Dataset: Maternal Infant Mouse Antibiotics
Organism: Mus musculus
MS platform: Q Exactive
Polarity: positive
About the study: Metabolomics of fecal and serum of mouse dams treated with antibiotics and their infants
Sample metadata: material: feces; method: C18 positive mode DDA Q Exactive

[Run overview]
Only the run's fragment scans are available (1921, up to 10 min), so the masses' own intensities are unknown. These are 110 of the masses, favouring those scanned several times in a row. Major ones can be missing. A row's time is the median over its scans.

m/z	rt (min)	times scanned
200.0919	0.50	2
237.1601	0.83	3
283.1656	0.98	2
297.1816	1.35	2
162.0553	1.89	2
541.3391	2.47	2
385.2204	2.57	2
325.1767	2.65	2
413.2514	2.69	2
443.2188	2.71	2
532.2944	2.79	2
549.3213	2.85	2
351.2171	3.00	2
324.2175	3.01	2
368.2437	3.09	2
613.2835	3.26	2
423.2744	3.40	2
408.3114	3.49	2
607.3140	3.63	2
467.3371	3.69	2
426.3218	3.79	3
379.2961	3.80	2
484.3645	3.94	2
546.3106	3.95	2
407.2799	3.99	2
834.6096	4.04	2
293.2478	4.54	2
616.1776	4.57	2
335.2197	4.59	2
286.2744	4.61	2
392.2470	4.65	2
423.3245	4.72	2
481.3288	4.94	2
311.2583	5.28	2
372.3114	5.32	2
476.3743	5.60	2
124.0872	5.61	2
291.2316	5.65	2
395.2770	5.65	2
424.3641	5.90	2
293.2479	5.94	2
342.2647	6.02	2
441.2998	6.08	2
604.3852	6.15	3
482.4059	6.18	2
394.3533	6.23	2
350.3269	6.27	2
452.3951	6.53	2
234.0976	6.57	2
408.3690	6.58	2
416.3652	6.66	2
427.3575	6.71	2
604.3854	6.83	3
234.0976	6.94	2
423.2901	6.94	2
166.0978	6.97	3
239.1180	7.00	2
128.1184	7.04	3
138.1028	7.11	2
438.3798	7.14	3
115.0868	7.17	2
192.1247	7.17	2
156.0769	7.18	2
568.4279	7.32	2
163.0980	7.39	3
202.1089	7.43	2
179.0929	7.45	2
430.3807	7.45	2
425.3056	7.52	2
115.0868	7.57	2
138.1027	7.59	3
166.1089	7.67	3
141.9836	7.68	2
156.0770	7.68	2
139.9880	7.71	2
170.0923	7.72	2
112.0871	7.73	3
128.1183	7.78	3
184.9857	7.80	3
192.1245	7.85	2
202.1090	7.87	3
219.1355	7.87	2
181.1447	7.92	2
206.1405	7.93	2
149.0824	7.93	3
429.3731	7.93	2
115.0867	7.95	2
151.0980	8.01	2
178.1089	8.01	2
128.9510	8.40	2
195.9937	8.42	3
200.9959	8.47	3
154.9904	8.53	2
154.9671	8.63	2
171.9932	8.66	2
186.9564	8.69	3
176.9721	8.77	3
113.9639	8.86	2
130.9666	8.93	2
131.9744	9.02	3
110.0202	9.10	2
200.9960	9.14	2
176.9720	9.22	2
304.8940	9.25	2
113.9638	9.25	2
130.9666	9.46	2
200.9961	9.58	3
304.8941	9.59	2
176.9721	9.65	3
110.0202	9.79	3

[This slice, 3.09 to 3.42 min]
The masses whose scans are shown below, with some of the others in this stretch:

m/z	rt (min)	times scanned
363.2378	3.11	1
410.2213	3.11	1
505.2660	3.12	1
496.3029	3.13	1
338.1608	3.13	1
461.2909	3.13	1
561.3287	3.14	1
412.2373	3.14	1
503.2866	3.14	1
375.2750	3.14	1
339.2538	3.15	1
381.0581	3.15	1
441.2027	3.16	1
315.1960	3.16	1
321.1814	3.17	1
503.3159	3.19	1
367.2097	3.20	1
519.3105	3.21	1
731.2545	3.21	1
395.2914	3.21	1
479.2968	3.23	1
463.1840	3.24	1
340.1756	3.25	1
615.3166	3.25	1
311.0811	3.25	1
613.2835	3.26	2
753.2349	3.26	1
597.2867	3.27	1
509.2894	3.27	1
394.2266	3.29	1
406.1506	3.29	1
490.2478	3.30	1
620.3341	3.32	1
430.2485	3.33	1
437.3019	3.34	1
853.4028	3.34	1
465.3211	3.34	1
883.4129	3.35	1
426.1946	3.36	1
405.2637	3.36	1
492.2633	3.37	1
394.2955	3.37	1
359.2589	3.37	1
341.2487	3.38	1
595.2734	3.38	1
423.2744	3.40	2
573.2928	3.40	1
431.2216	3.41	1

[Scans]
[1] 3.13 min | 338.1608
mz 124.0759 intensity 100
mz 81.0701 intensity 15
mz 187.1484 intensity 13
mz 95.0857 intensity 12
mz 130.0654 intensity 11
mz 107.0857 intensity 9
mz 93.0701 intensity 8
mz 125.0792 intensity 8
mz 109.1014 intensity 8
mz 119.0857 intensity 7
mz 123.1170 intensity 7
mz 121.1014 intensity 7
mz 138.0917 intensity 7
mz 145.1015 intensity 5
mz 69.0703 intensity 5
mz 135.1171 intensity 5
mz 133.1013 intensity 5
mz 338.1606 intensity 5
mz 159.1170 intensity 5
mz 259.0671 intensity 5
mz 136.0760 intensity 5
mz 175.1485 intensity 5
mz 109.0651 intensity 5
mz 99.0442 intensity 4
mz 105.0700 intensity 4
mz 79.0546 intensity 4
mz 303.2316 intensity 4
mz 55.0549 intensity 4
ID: Tentative composition C17H24NO6+. The call may need more than this one scan.
Peak assignments: 338.1606 C17H24NO6+ (precursor); 187.1484 C14H19+ loss of C3H5NO6; 175.1485 C13H19+ loss of C4H5NO6; 159.1170 C12H15+ loss of C5H9NO6; 145.1015 C11H13+ loss of C6H11NO6; 138.0917 C8H12NO+; 136.0760 C8H10NO+; 135.1171 C10H15+; 133.1013 C10H13+; 130.0654 C9H8N+; 124.0759 C7H10NO+; 123.1170 C9H15+; 121.1014 C9H13+; 119.0857 C9H11+; 109.1014 C8H13+; 109.0651 C7H9O+; 107.0857 C8H11+; 105.0700 C8H9+; 99.0442 C5H7O2+; 95.0857 C7H11+; 93.0701 C7H9+; 81.0701 C6H9+; 69.0703 C5H9+

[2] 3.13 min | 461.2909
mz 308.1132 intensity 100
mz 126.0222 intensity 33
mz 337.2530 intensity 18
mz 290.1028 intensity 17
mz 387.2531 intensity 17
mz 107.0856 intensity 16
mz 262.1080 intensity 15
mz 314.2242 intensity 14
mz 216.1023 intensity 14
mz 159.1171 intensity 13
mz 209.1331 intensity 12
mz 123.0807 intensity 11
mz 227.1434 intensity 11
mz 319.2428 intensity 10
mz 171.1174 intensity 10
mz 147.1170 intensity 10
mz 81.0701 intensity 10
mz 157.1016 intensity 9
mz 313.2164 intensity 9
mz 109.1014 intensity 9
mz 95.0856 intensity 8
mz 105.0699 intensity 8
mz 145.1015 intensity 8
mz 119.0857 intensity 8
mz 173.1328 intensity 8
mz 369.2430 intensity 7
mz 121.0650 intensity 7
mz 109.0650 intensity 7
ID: Low-mass fragments fit 173.1328 C13H17+, 171.1174 C13H15+, 159.1171 C12H15+, 157.1016 C12H13+, 147.1170 C11H15+, 145.1015 C11H13+, 123.0807 C8H11O+, 121.0650 C8H9O+, 119.0857 C9H11+, 109.1014 C8H13+, 109.0650 C7H9O+, 107.0856 C8H11+, 105.0699 C8H9+, 95.0856 C7H11+, 81.0701 C6H9+. Formula: undetermined. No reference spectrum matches.

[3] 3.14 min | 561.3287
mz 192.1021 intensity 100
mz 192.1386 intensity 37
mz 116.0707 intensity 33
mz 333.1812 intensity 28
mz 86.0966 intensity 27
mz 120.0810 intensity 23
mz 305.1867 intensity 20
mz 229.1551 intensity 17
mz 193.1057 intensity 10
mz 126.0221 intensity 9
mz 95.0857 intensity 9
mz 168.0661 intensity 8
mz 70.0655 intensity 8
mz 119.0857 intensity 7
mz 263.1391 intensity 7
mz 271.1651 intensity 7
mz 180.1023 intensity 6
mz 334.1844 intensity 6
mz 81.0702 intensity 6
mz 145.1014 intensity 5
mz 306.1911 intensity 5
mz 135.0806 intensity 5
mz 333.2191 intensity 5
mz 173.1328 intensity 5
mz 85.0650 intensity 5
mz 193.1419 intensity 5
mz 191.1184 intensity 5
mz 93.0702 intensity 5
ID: Low-mass fragments fit 173.1328 C13H17+, 168.0661 C8H10NO3+, 145.1014 C11H13+, 135.0806 C9H11O+, 120.0810 C8H10N+, 119.0857 C9H11+, 116.0707 C5H10NO2+, 95.0857 C7H11+, 86.0966 C5H12N+, 81.0702 C6H9+, 70.0655 C4H8N+. Commonly read as 120.0810 (phenylalanine immonium), 86.0966 (leucine or isoleucine immonium), though other structures fit. Tentative formulas, best first: C29H45N4O7+ 0.34. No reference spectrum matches.

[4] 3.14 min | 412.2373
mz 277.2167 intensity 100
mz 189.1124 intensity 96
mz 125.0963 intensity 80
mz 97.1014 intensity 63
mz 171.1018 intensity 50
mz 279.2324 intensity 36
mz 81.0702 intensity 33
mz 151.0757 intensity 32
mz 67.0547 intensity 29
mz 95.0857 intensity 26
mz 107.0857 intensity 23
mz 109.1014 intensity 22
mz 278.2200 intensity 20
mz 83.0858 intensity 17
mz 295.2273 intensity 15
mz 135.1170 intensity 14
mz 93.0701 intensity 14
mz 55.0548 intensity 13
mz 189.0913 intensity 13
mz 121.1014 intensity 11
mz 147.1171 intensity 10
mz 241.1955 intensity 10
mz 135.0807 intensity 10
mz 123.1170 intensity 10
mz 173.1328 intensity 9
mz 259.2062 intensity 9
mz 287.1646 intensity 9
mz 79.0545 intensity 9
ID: Tentative composition C18H38NO7S+.
Peak assignments: 189.1124 C9H17O4+; 189.0913 C12H13O2+; 173.1328 C13H17+; 171.1018 C9H15O3+; 151.0757 C9H11O2+; 147.1171 C11H15+; 135.1170 C10H15+; 135.0807 C9H11O+; 125.0963 C8H13O+; 123.1170 C9H15+; 121.1014 C9H13+; 109.1014 C8H13+; 107.0857 C8H11+; 97.1014 C7H13+; 95.0857 C7H11+; 93.0701 C7H9+; 83.0858 C6H11+; 81.0702 C6H9+; 79.0545 C6H7+; 67.0547 C5H7+; 55.0548 C4H7+

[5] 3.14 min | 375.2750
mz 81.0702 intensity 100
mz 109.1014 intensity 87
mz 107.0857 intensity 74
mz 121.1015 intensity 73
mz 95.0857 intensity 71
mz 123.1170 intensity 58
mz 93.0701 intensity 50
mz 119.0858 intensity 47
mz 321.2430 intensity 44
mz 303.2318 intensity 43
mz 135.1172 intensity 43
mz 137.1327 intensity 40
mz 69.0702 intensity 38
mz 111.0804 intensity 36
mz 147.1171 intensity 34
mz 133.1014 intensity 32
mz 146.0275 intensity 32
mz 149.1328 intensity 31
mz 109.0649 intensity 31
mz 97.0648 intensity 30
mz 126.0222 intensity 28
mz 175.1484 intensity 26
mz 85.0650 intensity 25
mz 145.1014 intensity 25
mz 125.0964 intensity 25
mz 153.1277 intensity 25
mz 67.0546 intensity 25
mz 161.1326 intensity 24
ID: Neutral losses: 3 H2O to 321.2430. Low-mass fragments fit 161.1326 C12H17+, 153.1277 C10H17O+, 149.1328 C11H17+, 147.1171 C11H15+, 145.1014 C11H13+, 137.1327 C10H17+, 135.1172 C10H15+, 133.1014 C10H13+, 125.0964 C8H13O+, 123.1170 C9H15+, 121.1015 C9H13+, 119.0858 C9H11+, 111.0804 C7H11O+, 109.1014 C8H13+, 109.0649 C7H9O+, 107.0857 C8H11+, 97.0648 C6H9O+, 95.0857 C7H11+, 93.0701 C7H9+, 85.0650 C5H9O+, 81.0702 C6H9+, 69.0702 C5H9+, 67.0546 C5H7+. Formula: undetermined. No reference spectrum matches.

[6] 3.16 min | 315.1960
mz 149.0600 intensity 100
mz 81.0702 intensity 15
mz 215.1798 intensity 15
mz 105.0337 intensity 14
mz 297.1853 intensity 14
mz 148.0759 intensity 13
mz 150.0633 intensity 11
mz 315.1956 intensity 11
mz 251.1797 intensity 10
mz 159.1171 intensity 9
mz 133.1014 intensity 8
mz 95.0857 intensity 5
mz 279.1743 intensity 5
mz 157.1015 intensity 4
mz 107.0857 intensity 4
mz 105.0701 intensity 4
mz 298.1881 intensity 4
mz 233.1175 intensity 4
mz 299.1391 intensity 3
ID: Ion formula C20H27O3+; adduct and structure open.
Peak assignments: 315.1956 C20H27O3+ (precursor); 297.1853 C20H25O2+ loss of H2O; 279.1743 C20H23O+ loss of 2 H2O; 251.1797 C19H23+ loss of CH2O2 + H2O; 215.1798 C16H23+ loss of C4H4O3; 159.1171 C12H15+ loss of C8H12O3; 157.1015 C12H13+ loss of C8H14O3; 149.0600 C9H9O2+ loss of C11H18O; 133.1014 C10H13+ loss of C10H14O3; 107.0857 C8H11+; 105.0337 C7H5O+; 95.0857 C7H11+; 81.0702 C6H9+

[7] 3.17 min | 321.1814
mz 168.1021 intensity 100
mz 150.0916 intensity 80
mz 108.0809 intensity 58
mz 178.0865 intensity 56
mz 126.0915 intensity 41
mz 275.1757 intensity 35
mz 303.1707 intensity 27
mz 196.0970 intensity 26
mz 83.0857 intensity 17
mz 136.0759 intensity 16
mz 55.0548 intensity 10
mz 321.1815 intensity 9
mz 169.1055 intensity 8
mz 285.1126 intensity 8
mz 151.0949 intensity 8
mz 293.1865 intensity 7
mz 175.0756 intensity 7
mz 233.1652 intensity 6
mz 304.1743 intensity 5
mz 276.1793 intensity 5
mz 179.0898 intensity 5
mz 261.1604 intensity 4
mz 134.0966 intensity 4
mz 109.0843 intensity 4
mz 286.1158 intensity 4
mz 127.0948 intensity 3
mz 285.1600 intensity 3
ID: Likely formula C17H24N2O4 ([M+H]+, ion C17H25N2O4+).
Peak assignments: 321.1815 C17H25N2O4+ (precursor); 303.1707 C17H23N2O3+ loss of H2O; 293.1865 C16H25N2O3+ loss of CO; 275.1757 C16H23N2O2+ loss of CH2O2; 261.1604 C15H21N2O2+ loss of C2H4O2; 233.1652 C14H21N2O+ loss of C3H4O3; 196.0970 C10H14NO3+ loss of C7H11NO; 178.0865 C10H12NO2+ loss of C7H13NO2; 175.0756 C11H11O2+ loss of C6H14N2O2; 168.1021 C9H14NO2+ loss of C8H11NO2; 150.0916 C9H12NO+ loss of C8H13NO3; 136.0759 C8H10NO+ loss of C9H15NO3; 134.0966 C9H12N+ loss of C8H13NO4; 126.0915 C7H12NO+ loss of C10H13NO3; 108.0809 C7H10N+; 83.0857 C6H11+; 55.0548 C4H7+

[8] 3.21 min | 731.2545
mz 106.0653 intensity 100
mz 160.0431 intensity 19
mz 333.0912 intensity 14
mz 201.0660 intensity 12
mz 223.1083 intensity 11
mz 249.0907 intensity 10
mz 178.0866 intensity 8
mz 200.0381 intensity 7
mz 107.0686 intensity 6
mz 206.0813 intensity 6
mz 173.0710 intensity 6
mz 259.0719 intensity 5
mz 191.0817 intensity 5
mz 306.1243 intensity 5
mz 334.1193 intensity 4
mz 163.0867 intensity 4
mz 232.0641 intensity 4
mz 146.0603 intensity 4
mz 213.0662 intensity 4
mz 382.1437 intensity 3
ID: Ion formula C33H43N6O9S2+; adduct and structure open.
Peak assignments: 232.0641 C9H14NO4S+; 223.1083 C11H15N2O3+; 206.0813 C11H12NO3+; 200.0381 C8H10NO3S+; 191.0817 C10H11N2O2+; 178.0866 C10H12NO2+; 173.0710 C10H9N2O+; 163.0867 C9H11N2O+; 160.0431 C6H10NO2S+; 106.0653 C7H8N+

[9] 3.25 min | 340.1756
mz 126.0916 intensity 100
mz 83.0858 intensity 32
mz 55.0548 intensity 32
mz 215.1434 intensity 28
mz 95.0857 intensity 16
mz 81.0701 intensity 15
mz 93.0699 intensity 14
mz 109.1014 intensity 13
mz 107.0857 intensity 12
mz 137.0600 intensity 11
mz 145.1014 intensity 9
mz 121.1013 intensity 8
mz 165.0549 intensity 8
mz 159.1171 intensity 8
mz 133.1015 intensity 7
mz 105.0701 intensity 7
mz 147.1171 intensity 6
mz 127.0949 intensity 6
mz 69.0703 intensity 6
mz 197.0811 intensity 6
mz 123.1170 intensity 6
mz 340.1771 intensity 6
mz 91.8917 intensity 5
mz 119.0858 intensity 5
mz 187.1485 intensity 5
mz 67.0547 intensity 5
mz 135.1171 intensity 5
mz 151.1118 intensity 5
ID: Low-mass fragments fit 159.1171 C12H15+, 151.1118 C10H15O+, 147.1171 C11H15+, 145.1014 C11H13+, 137.0600 C8H9O2+, 135.1171 C10H15+, 133.1015 C10H13+, 126.0916 C7H12NO+, 123.1170 C9H15+, 121.1013 C9H13+, 119.0858 C9H11+, 109.1014 C8H13+, 107.0857 C8H11+, 105.0701 C8H9+, 95.0857 C7H11+, 93.0699 C7H9+, 83.0858 C6H11+, 81.0701 C6H9+, 69.0703 C5H9+, 67.0547 C5H7+. Formula: undetermined. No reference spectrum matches.

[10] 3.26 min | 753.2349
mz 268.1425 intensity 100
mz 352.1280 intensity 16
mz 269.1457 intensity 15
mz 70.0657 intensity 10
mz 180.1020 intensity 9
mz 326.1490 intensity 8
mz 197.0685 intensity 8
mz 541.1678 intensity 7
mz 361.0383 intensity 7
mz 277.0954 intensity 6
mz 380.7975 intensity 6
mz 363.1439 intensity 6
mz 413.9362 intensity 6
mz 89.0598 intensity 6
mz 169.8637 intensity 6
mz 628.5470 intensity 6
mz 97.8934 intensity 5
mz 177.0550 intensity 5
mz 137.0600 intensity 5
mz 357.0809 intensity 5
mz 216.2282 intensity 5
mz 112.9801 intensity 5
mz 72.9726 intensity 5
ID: Likely formula C33H42N6O9S2 ([M+Na]+, ion C33H42N6NaO9S2+). Likely class: Carboxylic acids and derivatives. Another ion of the same compound would help confirm this.
Peak assignments: 268.1425 C14H19N3NaO+; 197.0685 C10H10N2NaO+; 180.1020 C10H14NO2+; 112.9801 C3HN2OS+; 72.9726 H2NaOS+; 70.0657 C4H8N+

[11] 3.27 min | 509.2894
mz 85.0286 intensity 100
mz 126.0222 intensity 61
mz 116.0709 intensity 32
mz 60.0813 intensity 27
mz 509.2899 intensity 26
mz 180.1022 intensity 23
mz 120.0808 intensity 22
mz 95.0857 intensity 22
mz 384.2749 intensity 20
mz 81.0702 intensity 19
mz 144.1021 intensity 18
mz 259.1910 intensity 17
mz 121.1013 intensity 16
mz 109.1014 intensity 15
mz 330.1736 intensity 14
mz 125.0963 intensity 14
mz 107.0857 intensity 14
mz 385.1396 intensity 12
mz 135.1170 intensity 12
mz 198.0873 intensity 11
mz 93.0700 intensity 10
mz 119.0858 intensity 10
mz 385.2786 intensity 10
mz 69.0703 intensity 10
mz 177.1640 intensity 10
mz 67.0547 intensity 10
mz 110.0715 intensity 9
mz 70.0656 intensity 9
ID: Likely formula C23H44N2O8S ([M+H]+, ion C23H45N2O8S+).
Possible structures for C23H44N2O8S [M+H]+ (probability): 0.22 C[N+](C)(C)CC(CC(=O)[O-])OC(=O)CCCCCCCCCCCCC(=O)NCCS(=O)(=O)O (in silico); 0.78 something else
Peak assignments: 509.2899 C23H45N2O8S+ (precursor); 384.2749 C21H38NO5+ loss of C2H7NO3S; 330.1736 C16H28NO4S+ loss of C7H17NO4; 259.1910 C14H27O4+; 180.1022 C10H14NO2+; 177.1640 C13H21+; 144.1021 C7H14NO2+; 135.1170 C10H15+; 126.0222 C2H8NO3S+; 125.0963 C8H13O+; 121.1013 C9H13+; 120.0808 C8H10N+; 119.0858 C9H11+; 116.0709 C5H10NO2+; 109.1014 C8H13+; 107.0857 C8H11+; 95.0857 C7H11+; 93.0700 C7H9+; 85.0286 C4H5O2+; 81.0702 C6H9+; 70.0656 C4H8N+; 69.0703 C5H9+; 67.0547 C5H7+; 60.0813 C3H10N+

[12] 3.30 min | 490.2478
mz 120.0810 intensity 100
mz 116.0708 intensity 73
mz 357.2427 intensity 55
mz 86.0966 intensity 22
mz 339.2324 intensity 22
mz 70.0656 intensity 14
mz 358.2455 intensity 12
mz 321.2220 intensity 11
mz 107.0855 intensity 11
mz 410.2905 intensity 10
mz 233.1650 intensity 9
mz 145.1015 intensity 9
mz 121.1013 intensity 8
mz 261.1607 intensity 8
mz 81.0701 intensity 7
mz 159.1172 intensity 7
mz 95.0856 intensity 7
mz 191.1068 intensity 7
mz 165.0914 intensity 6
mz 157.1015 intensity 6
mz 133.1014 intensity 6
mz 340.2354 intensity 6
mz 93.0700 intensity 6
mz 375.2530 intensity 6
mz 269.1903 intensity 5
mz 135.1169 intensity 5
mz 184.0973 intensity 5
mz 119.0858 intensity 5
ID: Low-mass fragments fit 165.0914 C10H13O2+, 159.1172 C12H15+, 157.1015 C12H13+, 145.1015 C11H13+, 135.1169 C10H15+, 133.1014 C10H13+, 121.1013 C9H13+, 120.0810 C8H10N+, 119.0858 C9H11+, 116.0708 C5H10NO2+, 107.0855 C8H11+, 95.0856 C7H11+, 93.0700 C7H9+, 86.0966 C5H12N+, 81.0701 C6H9+, 70.0656 C4H8N+. Commonly read as 120.0810 (phenylalanine immonium), 86.0966 (leucine or isoleucine immonium), though other structures fit. Formula: undetermined. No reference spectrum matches.

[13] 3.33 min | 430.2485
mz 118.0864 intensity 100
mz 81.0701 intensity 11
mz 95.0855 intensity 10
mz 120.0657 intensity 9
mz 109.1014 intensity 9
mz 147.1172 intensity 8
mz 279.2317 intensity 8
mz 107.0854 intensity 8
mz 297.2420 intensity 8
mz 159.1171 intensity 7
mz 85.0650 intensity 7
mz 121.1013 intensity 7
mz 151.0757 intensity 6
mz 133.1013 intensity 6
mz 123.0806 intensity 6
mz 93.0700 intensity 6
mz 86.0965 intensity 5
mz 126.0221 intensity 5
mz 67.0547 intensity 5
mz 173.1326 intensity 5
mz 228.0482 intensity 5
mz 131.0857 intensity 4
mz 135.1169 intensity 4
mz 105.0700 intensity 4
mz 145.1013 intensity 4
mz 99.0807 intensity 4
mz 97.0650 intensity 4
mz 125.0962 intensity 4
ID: Low-mass fragments fit 159.1171 C12H15+, 151.0757 C9H11O2+, 147.1172 C11H15+, 133.1013 C10H13+, 123.0806 C8H11O+, 121.1013 C9H13+, 120.0657 C4H10NO3+, 118.0864 C5H12NO2+, 109.1014 C8H13+, 107.0854 C8H11+, 95.0855 C7H11+, 93.0700 C7H9+, 86.0965 C5H12N+, 85.0650 C5H9O+, 81.0701 C6H9+, 67.0547 C5H7+. Formula: undetermined. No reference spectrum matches.

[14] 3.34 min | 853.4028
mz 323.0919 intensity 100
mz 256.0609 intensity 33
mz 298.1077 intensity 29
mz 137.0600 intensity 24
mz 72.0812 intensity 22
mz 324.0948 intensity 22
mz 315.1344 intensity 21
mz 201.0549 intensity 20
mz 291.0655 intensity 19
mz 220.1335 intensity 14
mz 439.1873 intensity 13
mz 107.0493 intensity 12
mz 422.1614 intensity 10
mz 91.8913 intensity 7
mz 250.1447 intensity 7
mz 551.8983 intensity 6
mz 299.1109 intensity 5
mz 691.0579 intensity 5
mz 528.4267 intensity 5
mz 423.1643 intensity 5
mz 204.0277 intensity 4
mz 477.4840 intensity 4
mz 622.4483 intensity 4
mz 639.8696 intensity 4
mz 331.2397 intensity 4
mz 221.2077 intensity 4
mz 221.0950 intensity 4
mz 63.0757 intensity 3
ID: Low-mass fragments fit 137.0600 C8H9O2+, 107.0493 C7H7O+, 72.0812 C4H10N+. Formula: undetermined. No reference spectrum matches.

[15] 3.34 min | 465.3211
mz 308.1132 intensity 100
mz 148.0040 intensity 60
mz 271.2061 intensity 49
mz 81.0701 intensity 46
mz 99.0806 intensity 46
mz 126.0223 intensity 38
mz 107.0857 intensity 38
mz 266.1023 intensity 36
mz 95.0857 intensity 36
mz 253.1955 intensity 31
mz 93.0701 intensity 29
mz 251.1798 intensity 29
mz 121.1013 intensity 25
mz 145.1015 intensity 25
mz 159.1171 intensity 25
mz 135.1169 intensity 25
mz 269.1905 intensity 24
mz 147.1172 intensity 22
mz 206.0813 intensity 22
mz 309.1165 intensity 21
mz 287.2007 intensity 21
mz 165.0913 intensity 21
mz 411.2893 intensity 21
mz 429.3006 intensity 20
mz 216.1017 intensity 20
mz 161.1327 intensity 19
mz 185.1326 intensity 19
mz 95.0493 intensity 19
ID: Tentative composition C27H45O6+. Likely class: Steroids and steroid derivatives.
Peak assignments: 429.3006 C27H41O4+ loss of 2 H2O; 411.2893 C27H39O3+ loss of 3 H2O; 287.2007 C19H27O2+ loss of C8H18O4; 271.2061 C19H27O+ loss of C8H18O5; 253.1955 C19H25+; 251.1798 C19H23+; 185.1326 C14H17+; 165.0913 C10H13O2+; 161.1327 C12H17+; 159.1171 C12H15+; 147.1172 C11H15+; 145.1015 C11H13+; 135.1169 C10H15+; 121.1013 C9H13+; 107.0857 C8H11+; 99.0806 C6H11O+; 95.0857 C7H11+; 95.0493 C6H7O+; 93.0701 C7H9+; 81.0701 C6H9+

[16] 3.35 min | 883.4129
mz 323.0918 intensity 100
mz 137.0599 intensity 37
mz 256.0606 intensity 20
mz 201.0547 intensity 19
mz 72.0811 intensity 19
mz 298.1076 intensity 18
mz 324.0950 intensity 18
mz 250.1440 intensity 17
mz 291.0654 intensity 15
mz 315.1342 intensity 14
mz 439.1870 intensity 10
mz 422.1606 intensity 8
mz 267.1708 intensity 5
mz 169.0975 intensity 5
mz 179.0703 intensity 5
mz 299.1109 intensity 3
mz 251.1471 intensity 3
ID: Low-mass fragments fit 137.0599 C8H9O2+, 72.0811 C4H10N+. Formula: undetermined. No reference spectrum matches.

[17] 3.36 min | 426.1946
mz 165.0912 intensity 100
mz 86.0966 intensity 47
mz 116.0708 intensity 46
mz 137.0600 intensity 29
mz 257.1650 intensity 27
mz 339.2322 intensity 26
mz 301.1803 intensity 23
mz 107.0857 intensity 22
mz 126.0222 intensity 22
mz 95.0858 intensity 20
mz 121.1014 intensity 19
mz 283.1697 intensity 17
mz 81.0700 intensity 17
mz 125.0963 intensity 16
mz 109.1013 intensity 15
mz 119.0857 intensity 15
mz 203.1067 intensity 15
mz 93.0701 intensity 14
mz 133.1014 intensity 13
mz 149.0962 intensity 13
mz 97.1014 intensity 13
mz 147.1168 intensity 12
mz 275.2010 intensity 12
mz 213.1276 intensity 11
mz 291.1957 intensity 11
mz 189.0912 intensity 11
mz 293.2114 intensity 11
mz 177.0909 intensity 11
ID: Likely formula C21H31NO6S ([M+H]+, ion C21H32NO6S+). This scan alone may not settle the call.
Peak assignments: 301.1803 C19H25O3+ loss of C2H7NO3S; 293.2114 C18H29O3+ loss of C3H3NO3S; 291.1957 C18H27O3+ loss of C3H5NO3S; 283.1697 C19H23O2+; 275.2010 C18H27O2+ loss of C3H5NO4S; 213.1276 C15H17O+; 203.1067 C13H15O2+; 189.0912 C12H13O2+; 177.0909 C11H13O2+; 165.0912 C10H13O2+; 149.0962 C10H13O+; 147.1168 C11H15+; 137.0600 C8H9O2+; 133.1014 C10H13+; 126.0222 C2H8NO3S+; 125.0963 C8H13O+; 121.1014 C9H13+; 119.0857 C9H11+; 116.0708 C5H10NO2+; 109.1013 C8H13+; 107.0857 C8H11+; 97.1014 C7H13+; 95.0858 C7H11+; 93.0701 C7H9+; 86.0966 C5H12N+; 81.0700 C6H9+

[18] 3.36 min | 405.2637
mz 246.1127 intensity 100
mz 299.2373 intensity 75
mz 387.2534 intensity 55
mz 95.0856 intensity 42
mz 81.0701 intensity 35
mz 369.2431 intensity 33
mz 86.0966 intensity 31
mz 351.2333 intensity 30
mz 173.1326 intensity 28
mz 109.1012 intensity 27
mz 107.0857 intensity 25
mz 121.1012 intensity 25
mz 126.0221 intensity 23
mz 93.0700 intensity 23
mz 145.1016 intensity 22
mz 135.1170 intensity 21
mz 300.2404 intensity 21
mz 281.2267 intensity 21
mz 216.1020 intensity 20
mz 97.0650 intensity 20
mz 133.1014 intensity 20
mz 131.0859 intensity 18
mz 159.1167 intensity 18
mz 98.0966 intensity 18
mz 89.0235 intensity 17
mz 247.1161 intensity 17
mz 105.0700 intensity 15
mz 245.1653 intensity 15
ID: Neutral losses: H2O to 387.2534, 2 H2O to 369.2431. Low-mass fragments fit 173.1326 C13H17+, 159.1167 C12H15+, 145.1016 C11H13+, 135.1170 C10H15+, 133.1014 C10H13+, 131.0859 C10H11+, 121.1012 C9H13+, 109.1012 C8H13+, 107.0857 C8H11+, 105.0700 C8H9+, 98.0966 C6H12N+, 97.0650 C6H9O+, 95.0856 C7H11+, 93.0700 C7H9+, 89.0235 C3H5O3+, 86.0966 C5H12N+, 81.0701 C6H9+. Commonly read as 86.0966 (leucine or isoleucine immonium), though other structures fit. Formula: undetermined. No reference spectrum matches.

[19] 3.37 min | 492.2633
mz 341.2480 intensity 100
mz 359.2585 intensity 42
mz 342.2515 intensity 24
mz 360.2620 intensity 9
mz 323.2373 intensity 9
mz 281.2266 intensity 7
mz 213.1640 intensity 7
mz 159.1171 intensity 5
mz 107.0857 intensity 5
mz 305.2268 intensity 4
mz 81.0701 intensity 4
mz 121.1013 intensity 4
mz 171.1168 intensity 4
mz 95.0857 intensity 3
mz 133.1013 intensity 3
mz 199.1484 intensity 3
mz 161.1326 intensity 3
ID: Likely formula C23H38O8S ([M+NH4]+, ion C23H42NO8S+).

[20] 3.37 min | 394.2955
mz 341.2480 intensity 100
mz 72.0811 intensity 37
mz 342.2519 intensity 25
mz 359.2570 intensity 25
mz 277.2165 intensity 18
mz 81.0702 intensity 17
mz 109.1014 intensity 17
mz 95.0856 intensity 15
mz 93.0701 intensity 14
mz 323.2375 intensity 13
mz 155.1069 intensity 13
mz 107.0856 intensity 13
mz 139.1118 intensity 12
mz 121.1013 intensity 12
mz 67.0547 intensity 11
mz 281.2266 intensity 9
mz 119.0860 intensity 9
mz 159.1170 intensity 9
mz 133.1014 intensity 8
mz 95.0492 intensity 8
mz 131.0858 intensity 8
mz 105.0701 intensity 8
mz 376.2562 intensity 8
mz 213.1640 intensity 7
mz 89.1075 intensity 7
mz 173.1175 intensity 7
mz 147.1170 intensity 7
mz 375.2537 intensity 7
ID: Ion formula C23H40NO4+; adduct and structure open. Likely class: Steroids and steroid derivatives.
Peak assignments: 341.2480 C23H33O2+ loss of 2 H2O + NH3; 323.2375 C23H31O+; 281.2266 C21H29+; 277.2165 C18H29O2+ loss of C5H11NO2; 213.1640 C16H21+; 173.1175 C9H17O3+; 159.1170 C12H15+; 155.1069 C9H15O2+; 147.1170 C11H15+; 139.1118 C9H15O+; 133.1014 C10H13+; 131.0858 C10H11+; 121.1013 C9H13+; 119.0860 C9H11+; 109.1014 C8H13+; 107.0856 C8H11+; 105.0701 C8H9+; 95.0856 C7H11+; 95.0492 C6H7O+; 93.0701 C7H9+; 81.0702 C6H9+; 67.0547 C5H7+

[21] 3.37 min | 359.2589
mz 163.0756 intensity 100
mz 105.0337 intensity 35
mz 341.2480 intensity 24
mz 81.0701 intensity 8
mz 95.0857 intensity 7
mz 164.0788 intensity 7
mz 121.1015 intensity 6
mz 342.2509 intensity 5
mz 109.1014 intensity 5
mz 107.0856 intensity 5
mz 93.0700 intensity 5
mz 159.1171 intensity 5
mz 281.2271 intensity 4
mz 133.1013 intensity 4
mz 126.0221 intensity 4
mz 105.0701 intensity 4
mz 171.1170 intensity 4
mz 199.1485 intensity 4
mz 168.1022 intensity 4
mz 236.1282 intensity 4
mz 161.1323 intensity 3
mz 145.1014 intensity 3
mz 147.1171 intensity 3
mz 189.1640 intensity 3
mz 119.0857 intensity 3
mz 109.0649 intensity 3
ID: Ion formula C23H35O3+; adduct and structure open.
Peak assignments: 341.2480 C23H33O2+ loss of H2O; 281.2271 C21H29+ loss of C2H6O3; 163.0756 C10H11O2+ loss of C13H24O; 159.1171 C12H15+; 133.1013 C10H13+; 121.1015 C9H13+; 109.1014 C8H13+; 107.0856 C8H11+; 105.0701 C8H9+; 105.0337 C7H5O+; 95.0857 C7H11+; 93.0700 C7H9+; 81.0701 C6H9+

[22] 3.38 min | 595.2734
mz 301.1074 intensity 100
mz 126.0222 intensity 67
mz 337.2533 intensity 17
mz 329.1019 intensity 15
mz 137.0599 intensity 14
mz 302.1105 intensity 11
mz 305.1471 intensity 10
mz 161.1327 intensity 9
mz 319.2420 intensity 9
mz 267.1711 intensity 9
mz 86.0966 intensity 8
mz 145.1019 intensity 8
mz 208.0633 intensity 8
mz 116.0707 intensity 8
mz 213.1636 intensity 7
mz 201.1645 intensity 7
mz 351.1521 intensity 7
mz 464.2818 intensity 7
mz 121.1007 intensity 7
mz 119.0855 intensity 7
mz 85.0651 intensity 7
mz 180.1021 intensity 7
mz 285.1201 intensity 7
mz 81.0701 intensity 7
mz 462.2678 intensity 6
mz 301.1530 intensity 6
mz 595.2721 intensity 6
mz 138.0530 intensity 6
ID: Likely formula C29H40N4O8 ([M+Na]+, ion C29H40N4NaO8+).
Peak assignments: 595.2721 C29H40N4NaO8+ (precursor); 337.2533 C24H33O+; 319.2420 C24H31+; 305.1471 C14H22N2NaO4+; 301.1530 C15H22N2NaO3+; 285.1201 C11H17N4O5+; 267.1711 C14H23N2O3+; 213.1636 C16H21+; 201.1645 C15H21+; 180.1021 C10H14NO2+; 161.1327 C12H17+; 145.1019 C11H13+; 138.0530 C5H9NNaO2+; 137.0599 C8H9O2+; 121.1007 C9H13+; 119.0855 C9H11+; 116.0707 C5H10NO2+; 86.0966 C5H12N+; 85.0651 C5H9O+; 81.0701 C6H9+

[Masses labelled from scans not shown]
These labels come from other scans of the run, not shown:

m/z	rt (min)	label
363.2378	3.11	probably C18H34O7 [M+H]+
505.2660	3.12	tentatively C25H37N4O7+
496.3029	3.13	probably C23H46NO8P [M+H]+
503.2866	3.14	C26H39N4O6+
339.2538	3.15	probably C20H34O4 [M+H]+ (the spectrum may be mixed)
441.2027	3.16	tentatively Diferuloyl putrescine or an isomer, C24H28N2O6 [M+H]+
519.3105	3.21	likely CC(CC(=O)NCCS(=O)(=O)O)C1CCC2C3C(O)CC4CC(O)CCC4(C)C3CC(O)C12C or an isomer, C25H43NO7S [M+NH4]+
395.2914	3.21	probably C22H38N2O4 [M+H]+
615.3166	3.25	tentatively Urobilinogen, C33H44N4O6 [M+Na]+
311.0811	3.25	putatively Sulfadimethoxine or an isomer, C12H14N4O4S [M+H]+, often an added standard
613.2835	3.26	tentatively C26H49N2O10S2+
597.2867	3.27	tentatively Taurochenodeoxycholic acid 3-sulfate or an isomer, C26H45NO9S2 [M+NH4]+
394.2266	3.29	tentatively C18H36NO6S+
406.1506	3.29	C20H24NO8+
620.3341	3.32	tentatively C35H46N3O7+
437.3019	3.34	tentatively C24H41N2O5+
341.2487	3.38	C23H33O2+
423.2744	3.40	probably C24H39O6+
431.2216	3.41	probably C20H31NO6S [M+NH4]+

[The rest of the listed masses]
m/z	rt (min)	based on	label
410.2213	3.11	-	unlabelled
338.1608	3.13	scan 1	tentatively C17H24NO6+
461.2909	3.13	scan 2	unlabelled
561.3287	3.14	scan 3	unlabelled
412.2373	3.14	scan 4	tentatively C18H38NO7S+
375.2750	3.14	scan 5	unlabelled
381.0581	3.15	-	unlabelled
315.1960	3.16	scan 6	C20H27O3+
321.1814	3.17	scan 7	probably C17H24N2O4 [M+H]+
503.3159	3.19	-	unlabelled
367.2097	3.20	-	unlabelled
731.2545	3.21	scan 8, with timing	probably [M+H]+ of the molecule that gives 753.2349 (C33H42N6O9S2)
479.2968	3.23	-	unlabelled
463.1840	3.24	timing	probably [M+Na]+ of the molecule that gives 441.2027 (tentatively Diferuloyl putrescine or an isomer)
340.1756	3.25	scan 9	unlabelled
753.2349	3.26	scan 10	probably C33H42N6O9S2 [M+Na]+
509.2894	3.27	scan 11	probably C23H44N2O8S [M+H]+
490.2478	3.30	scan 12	unlabelled
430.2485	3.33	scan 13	unlabelled
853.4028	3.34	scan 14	unlabelled
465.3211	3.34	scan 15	tentatively C27H45O6+
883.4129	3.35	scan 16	unlabelled
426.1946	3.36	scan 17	probably C21H31NO6S [M+H]+
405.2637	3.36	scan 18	unlabelled
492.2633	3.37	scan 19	probably C23H38O8S [M+NH4]+
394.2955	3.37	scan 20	C23H40NO4+
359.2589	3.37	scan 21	C23H35O3+
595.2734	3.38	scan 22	probably C29H40N4O8 [M+Na]+
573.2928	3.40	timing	probably [M+H]+ of the molecule that gives 595.2734 (C29H40N4O8)

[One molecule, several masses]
- At 3.16 min, 2 masses probably come from one molecule, tentatively Diferuloyl putrescine or an isomer (C24H28N2O6): 441.2027 [M+H]+ and 463.1840 [M+Na]+.
- At 3.26 min, 2 masses probably come from one molecule, C33H42N6O9S2: 753.2349 [M+Na]+ and 731.2545 [M+H]+.
- At 3.38 min, 2 masses probably come from one molecule, C29H40N4O8: 595.2734 [M+Na]+ and 573.2928 [M+H]+.